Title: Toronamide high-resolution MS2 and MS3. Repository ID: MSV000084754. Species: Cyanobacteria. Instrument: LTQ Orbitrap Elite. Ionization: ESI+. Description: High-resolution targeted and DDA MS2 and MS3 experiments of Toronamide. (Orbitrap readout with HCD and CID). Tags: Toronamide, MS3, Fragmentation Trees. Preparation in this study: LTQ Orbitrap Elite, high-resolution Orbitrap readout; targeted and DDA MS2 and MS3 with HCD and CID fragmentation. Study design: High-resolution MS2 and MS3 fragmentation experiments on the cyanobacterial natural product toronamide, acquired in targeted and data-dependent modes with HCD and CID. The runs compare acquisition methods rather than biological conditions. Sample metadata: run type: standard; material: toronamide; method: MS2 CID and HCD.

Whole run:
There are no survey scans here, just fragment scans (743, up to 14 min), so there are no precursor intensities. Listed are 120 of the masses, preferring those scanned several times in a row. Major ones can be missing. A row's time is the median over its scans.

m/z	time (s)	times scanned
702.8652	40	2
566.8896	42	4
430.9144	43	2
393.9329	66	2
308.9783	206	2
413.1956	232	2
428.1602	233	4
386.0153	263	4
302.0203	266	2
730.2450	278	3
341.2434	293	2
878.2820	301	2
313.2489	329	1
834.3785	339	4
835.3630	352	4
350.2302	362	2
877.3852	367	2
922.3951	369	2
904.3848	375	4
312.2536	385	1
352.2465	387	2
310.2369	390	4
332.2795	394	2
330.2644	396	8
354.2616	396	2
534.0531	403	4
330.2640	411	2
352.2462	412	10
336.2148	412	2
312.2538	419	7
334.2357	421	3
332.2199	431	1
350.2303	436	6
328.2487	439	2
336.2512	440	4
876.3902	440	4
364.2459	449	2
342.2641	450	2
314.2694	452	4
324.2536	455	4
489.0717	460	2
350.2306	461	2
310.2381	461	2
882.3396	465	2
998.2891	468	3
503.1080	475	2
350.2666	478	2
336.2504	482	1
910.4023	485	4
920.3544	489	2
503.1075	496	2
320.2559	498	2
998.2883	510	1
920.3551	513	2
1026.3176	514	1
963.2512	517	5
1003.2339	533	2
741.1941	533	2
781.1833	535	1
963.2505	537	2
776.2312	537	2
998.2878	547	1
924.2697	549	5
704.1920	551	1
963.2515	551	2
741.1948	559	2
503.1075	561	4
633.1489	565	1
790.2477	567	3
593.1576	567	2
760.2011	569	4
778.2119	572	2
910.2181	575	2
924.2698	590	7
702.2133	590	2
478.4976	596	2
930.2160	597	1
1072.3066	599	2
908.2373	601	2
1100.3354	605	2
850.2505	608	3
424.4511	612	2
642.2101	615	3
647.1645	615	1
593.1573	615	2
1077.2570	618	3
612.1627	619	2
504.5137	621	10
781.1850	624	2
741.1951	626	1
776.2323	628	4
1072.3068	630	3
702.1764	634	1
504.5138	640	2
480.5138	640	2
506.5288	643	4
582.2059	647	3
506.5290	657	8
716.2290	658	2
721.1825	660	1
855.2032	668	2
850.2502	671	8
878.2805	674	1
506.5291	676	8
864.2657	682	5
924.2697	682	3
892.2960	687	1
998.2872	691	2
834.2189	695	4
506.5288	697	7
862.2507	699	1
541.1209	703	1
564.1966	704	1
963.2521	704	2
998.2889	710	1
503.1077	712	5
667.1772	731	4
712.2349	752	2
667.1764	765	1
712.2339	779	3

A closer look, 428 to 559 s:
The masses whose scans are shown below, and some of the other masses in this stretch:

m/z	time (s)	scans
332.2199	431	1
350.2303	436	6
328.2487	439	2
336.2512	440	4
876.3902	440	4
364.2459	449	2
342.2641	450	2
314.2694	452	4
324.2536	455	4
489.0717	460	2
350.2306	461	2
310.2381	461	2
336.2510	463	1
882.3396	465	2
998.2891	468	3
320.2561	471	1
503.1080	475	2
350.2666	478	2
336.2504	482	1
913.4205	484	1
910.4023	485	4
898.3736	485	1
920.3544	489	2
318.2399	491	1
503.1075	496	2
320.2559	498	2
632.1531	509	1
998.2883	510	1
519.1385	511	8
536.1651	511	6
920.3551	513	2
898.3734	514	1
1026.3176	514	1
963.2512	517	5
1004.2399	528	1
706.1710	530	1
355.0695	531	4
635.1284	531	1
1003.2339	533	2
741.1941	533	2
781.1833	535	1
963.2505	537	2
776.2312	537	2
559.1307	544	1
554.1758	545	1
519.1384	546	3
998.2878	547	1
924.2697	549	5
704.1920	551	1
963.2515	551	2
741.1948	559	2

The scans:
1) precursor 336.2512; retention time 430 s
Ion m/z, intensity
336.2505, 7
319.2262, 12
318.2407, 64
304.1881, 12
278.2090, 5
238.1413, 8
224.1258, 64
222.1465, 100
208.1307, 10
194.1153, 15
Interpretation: Ion formula probably C18H35NNaO3+. Estimated probability 0.64.
Candidates for C18H35NO3 [M+Na]+, with the chance of each: octyl 8-acetamidooctanoate, CCCCCCCCOC(=O)CCCCCCCNC(C)=O, p=0.11; other, p=0.89
Fragment ions: 336.2505 C18H35NNaO3+ precursor; 318.2407 C18H33NNaO2+; 278.2090 C15H29NNaO2+; 238.1413 C11H21NNaO3+; 224.1258 C10H19NNaO3+; 222.1465 C11H21NNaO2+; 208.1307 C10H19NNaO2+; 194.1153 C9H17NNaO2+

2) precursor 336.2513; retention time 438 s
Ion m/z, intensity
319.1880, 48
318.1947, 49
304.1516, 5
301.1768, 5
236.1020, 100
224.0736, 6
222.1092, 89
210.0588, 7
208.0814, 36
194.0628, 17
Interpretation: Ion formula probably C18H35NNaO3+. A better scan would help confirm this. Much of the strong signal is not assigned to this ion.

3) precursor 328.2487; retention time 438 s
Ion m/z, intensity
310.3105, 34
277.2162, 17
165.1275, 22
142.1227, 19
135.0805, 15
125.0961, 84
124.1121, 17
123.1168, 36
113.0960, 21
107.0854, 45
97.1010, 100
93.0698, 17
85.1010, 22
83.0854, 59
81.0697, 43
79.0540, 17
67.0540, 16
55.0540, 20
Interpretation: Ion formula C18H34NO4+; adduct and structure open. Estimated probability 0.99.
Fragment ions: 165.1275 C11H17O+; 142.1227 C8H16NO+; 135.0805 C9H11O+; 125.0961 C8H13O+; 124.1121 C8H14N+; 123.1168 C9H15+; 113.0960 C7H13O+; 107.0854 C8H11+; 97.1010 C7H13+; 93.0698 C7H9+; 85.1010 C6H13+; 83.0854 C6H11+; 81.0697 C6H9+; 79.0540 C6H7+; 67.0540 C5H7+; 55.0540 C4H7+

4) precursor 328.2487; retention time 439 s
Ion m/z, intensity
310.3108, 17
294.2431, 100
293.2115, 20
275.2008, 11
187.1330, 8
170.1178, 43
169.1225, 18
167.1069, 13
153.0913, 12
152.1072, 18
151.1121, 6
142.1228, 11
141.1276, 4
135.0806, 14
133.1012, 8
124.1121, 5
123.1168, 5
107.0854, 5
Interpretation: Ion formula probably C18H34NO4+. Estimated probability 0.78.
Fragment ions: 293.2115 C18H29O3+; 275.2008 C18H27O2+; 187.1330 C10H19O3+; 170.1178 C9H16NO2+; 169.1225 C10H17O2+; 167.1069 C10H15O2+; 153.0913 C9H13O2+; 152.1072 C9H14NO+; 151.1121 C10H15O+; 142.1228 C8H16NO+; 141.1276 C9H17O+; 135.0806 C9H11O+; 133.1012 C10H13+; 124.1121 C8H14N+; 123.1168 C9H15+; 107.0854 C8H11+

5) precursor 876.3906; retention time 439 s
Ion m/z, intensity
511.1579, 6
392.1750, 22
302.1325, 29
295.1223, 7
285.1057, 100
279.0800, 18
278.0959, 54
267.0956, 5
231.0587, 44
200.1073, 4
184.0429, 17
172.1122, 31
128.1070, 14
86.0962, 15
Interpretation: Fragments with one fitting formula: 172.1122 C12H14N+, 128.1070 C7H14NO+, 86.0962 C5H12N+.

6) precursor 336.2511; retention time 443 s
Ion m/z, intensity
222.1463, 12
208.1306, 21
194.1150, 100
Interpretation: Ion formula probably C18H35NNaO3+. A better scan would help confirm this. Estimated probability 0.89.
Fragment ions: 222.1463 C11H21NNaO2+; 208.1306 C10H19NNaO2+; 194.1150 C9H17NNaO2+

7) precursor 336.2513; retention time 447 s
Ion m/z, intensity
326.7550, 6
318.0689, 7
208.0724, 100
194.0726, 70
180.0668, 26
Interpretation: Ion formula probably C18H35NNaO3+. A better scan would help confirm this. Much of the strong signal is not assigned to this ion.

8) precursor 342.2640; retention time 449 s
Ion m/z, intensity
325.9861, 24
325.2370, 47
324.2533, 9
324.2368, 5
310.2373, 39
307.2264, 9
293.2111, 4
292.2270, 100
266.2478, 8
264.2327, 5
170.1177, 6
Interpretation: Ion formula C19H36NO4+; adduct and structure open. Estimated probability 1.00.
Fragment ions: 325.2370 C19H33O4+; 324.2533 C19H34NO3+; 310.2373 C18H32NO3+; 307.2264 C19H31O3+; 293.2111 C18H29O3+; 292.2270 C18H30NO2+; 266.2478 C17H32NO+; 264.2327 C17H30NO+; 170.1177 C9H16NO2+

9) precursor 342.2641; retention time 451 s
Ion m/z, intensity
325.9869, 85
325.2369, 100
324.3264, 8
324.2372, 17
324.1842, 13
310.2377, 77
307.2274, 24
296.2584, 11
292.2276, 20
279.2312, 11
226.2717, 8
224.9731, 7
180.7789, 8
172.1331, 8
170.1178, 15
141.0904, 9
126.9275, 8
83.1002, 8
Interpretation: Ion formula C19H36NO4+; adduct and structure open. Estimated probability 0.97.
Fragment ions: 325.2369 C19H33O4+; 310.2377 C18H32NO3+; 307.2274 C19H31O3+; 296.2584 C18H34NO2+; 292.2276 C18H30NO2+; 279.2312 C18H31O2+; 172.1331 C9H18NO2+; 170.1178 C9H16NO2+; 141.0904 C8H13O2+

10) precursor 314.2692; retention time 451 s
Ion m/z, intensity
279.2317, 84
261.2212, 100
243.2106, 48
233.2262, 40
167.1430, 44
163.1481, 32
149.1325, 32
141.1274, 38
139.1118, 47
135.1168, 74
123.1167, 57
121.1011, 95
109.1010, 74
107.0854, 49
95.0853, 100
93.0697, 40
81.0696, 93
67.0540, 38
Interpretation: Likely formula C18H32O3 ([M+NH4]+, ion C18H36NO3+). Estimated probability 0.93.
Fragment ions: 279.2317 C18H31O2+; 261.2212 C18H29O+; 243.2106 C18H27+; 233.2262 C17H29+; 167.1430 C11H19O+; 163.1481 C12H19+; 149.1325 C11H17+; 141.1274 C9H17O+; 139.1118 C9H15O+; 135.1168 C10H15+; 123.1167 C9H15+; 121.1011 C9H13+; 109.1010 C8H13+; 107.0854 C8H11+; 95.0853 C7H11+; 93.0697 C7H9+; 81.0696 C6H9+; 67.0540 C5H7+

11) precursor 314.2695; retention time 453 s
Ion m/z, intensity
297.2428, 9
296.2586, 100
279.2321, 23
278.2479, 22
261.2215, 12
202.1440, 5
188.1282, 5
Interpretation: Likely formula C18H35NO3 ([M+H]+, ion C18H36NO3+). Estimated probability 0.74.
Candidates for C18H35NO3 [M+H]+, with the chance of each: 8-[3-[(2R)-2-hydroxyoctyl]aziridin-2-yl]octanoic acid, CCCCCCC(O)CC1NC1CCCCCCCC(=O)O, p=0.05; other, p=0.95
Fragment ions: 297.2428 C18H33O3+; 296.2586 C18H34NO2+; 279.2321 C18H31O2+; 278.2479 C18H32NO+; 261.2215 C18H29O+; 202.1440 C10H20NO3+; 188.1282 C9H18NO3+

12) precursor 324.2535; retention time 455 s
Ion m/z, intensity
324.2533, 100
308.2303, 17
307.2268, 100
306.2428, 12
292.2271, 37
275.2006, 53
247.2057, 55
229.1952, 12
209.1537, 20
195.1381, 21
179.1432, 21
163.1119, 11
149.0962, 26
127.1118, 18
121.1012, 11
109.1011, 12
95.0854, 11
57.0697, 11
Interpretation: Likely formula C19H33NO3 ([M+H]+, ion C19H34NO3+). Estimated probability 0.82.
Fragment ions: 324.2533 C19H34NO3+ precursor; 307.2268 C19H31O3+; 306.2428 C19H32NO2+; 292.2271 C18H30NO2+; 275.2006 C18H27O2+; 247.2057 C17H27O+; 229.1952 C17H25+; 209.1537 C13H21O2+; 195.1381 C12H19O2+; 179.1432 C12H19O+; 163.1119 C11H15O+; 149.0962 C10H13O+; 127.1118 C8H15O+; 121.1012 C9H13+; 109.1011 C8H13+; 95.0854 C7H11+; 57.0697 C4H9+

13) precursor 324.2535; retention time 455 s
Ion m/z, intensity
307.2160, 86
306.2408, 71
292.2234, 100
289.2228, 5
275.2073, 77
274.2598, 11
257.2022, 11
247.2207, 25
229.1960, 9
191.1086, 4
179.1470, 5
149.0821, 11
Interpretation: Ion formula probably C19H34NO3+. Much of the strong signal is not assigned to this ion.

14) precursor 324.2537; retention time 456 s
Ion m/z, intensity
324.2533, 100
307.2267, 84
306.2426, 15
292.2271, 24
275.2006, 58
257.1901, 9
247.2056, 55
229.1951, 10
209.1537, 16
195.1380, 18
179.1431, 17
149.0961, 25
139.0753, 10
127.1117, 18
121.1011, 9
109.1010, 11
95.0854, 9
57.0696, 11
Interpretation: Likely formula C19H33NO3 ([M+H]+, ion C19H34NO3+). Estimated probability 0.82.
Fragment ions: 324.2533 C19H34NO3+ precursor; 307.2267 C19H31O3+; 306.2426 C19H32NO2+; 292.2271 C18H30NO2+; 275.2006 C18H27O2+; 257.1901 C18H25O+; 247.2056 C17H27O+; 229.1951 C17H25+; 209.1537 C13H21O2+; 195.1380 C12H19O2+; 179.1431 C12H19O+; 149.0961 C10H13O+; 139.0753 C8H11O2+; 127.1117 C8H15O+; 121.1011 C9H13+; 109.1010 C8H13+; 95.0854 C7H11+; 57.0696 C4H9+

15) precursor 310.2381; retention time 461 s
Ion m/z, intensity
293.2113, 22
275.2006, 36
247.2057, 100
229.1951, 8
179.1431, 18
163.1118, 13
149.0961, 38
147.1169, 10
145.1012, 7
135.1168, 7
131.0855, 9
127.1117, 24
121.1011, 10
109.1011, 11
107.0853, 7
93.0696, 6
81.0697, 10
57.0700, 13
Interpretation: Ion formula C18H32NO3+; adduct and structure open. Estimated probability 0.96.
Fragment ions: 293.2113 C18H29O3+; 275.2006 C18H27O2+; 247.2057 C17H27O+; 229.1951 C17H25+; 179.1431 C12H19O+; 163.1118 C11H15O+; 149.0961 C10H13O+; 147.1169 C11H15+; 145.1012 C11H13+; 135.1168 C10H15+; 131.0855 C10H11+; 127.1117 C8H15O+; 121.1011 C9H13+; 109.1011 C8H13+; 107.0853 C8H11+; 93.0696 C7H9+; 81.0697 C6H9+; 57.0700 C4H9+

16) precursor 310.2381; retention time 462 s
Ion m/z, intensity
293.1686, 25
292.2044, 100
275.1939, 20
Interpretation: Ion formula C18H32NO3+; adduct and structure open. A better scan would help confirm this.

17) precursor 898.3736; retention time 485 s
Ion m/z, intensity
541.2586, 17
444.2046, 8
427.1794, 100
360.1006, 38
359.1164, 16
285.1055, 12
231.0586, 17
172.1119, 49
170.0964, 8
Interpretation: Fragments with one fitting formula: 172.1119 C12H14N+, 170.0964 C12H12N+.

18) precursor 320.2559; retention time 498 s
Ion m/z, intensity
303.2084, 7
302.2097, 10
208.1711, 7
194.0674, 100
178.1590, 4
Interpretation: Ion formula C18H35NNaO2+; adduct and structure open. This ion alone may not settle the call. Much of the strong signal is not assigned to this ion.

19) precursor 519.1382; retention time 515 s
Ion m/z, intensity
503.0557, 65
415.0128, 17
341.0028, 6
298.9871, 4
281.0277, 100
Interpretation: Likely siloxane background ion. A better scan would help confirm this. Estimated probability 0.93.

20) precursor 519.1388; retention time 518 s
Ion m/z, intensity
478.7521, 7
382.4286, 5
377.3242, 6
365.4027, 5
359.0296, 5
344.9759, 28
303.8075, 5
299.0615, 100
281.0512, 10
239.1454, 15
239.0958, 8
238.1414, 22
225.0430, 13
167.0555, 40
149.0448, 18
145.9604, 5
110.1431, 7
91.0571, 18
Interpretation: Likely siloxane background ion. Estimated probability 0.95.

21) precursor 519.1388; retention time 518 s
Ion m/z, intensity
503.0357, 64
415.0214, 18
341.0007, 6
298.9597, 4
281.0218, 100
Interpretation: Likely siloxane background ion. A better scan would help confirm this. Estimated probability 0.93.

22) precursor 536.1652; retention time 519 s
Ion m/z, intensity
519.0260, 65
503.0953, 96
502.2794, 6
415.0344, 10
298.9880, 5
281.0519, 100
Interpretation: Likely siloxane background ion. A better scan would help confirm this. Estimated probability 0.93.

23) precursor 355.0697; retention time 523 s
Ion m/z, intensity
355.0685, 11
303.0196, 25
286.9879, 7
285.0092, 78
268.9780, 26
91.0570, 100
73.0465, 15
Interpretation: Likely siloxane background ion. Estimated probability 0.95.

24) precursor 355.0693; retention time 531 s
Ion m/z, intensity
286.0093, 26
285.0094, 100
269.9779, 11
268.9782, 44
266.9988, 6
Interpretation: Likely siloxane background ion. Estimated probability 0.95.

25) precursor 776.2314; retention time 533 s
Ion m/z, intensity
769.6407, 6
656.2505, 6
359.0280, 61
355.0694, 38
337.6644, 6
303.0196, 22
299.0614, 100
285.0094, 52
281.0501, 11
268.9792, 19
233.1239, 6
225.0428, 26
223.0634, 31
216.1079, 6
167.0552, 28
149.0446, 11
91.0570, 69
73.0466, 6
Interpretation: Fragments with one fitting formula: 149.0446 C5H9O5+.

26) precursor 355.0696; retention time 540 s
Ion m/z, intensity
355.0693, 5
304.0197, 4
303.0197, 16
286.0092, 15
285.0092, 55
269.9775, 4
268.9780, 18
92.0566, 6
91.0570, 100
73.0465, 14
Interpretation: Likely siloxane background ion. Estimated probability 0.95.

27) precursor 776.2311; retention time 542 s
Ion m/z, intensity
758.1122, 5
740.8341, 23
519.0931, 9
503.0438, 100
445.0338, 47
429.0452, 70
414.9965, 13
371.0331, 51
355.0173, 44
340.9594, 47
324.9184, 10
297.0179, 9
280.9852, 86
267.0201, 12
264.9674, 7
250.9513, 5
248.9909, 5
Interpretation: Likely siloxane background ion. A better scan would help confirm this. Estimated probability 0.93.

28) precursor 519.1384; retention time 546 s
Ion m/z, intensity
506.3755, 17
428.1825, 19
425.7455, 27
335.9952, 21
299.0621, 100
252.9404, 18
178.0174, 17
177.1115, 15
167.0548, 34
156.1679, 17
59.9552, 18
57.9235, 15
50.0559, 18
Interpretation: Likely siloxane background ion. A better scan would help confirm this. Estimated probability 0.93.

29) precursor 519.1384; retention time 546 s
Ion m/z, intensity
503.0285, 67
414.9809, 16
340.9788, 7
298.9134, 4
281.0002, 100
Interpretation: Likely siloxane background ion. A better scan would help confirm this. Estimated probability 0.93.

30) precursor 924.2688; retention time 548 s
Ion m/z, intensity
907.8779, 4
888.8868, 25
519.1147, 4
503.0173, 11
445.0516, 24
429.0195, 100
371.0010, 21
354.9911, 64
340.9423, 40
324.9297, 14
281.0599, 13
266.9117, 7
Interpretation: Likely siloxane background ion. A better scan would help confirm this. Estimated probability 0.93.

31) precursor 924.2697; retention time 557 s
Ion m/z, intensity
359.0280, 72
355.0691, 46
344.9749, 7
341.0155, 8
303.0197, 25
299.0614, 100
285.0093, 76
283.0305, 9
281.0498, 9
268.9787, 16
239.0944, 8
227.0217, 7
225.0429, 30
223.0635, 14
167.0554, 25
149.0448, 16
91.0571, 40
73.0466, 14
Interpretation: Likely siloxane background ion. Estimated probability 0.95.

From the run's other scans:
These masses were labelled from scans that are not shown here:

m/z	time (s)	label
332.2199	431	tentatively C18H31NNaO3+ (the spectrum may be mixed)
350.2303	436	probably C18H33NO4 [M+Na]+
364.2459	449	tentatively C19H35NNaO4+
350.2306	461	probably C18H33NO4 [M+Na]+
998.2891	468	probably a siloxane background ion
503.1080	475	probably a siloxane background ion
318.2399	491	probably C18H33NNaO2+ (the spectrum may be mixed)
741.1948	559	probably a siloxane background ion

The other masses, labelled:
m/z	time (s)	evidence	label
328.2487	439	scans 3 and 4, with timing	probably [M+H]+ of the molecule that gives 350.2303 (C18H33NO4)
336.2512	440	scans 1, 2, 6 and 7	tentatively C18H35NNaO3+
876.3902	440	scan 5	not assigned
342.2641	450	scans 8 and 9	C19H36NO4+
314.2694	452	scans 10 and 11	probably C18H32O3 [M+NH4]+
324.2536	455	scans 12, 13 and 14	probably C19H33NO3 [M+H]+
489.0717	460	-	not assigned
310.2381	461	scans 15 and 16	C18H32NO3+
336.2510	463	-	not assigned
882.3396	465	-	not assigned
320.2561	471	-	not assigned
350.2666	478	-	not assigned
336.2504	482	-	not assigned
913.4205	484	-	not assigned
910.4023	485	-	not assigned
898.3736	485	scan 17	not assigned
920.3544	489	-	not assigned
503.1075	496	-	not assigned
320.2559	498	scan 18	probably C18H35NNaO2+ (the spectrum may be mixed)
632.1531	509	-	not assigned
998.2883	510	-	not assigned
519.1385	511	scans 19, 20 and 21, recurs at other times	probably a siloxane background ion (perhaps background, or a peak's tail)
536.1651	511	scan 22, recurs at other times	probably a siloxane background ion (perhaps background, or a peak's tail)
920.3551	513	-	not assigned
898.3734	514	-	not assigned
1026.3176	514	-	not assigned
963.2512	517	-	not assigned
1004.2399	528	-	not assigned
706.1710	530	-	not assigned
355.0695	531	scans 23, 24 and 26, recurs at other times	probably a siloxane background ion (perhaps background, or a peak's tail)
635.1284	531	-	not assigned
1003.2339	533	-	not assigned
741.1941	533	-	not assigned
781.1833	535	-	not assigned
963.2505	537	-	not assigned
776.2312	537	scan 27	probably a siloxane background ion
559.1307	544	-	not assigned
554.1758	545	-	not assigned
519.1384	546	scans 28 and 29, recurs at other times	probably a siloxane background ion (perhaps background, or a peak's tail)
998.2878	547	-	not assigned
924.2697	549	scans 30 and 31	probably a siloxane background ion
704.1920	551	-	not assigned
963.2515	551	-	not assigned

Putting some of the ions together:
- At 436 s, 2 masses probably come from one molecule, C18H33NO4: 350.2303 [M+Na]+ and 328.2487 [M+H]+.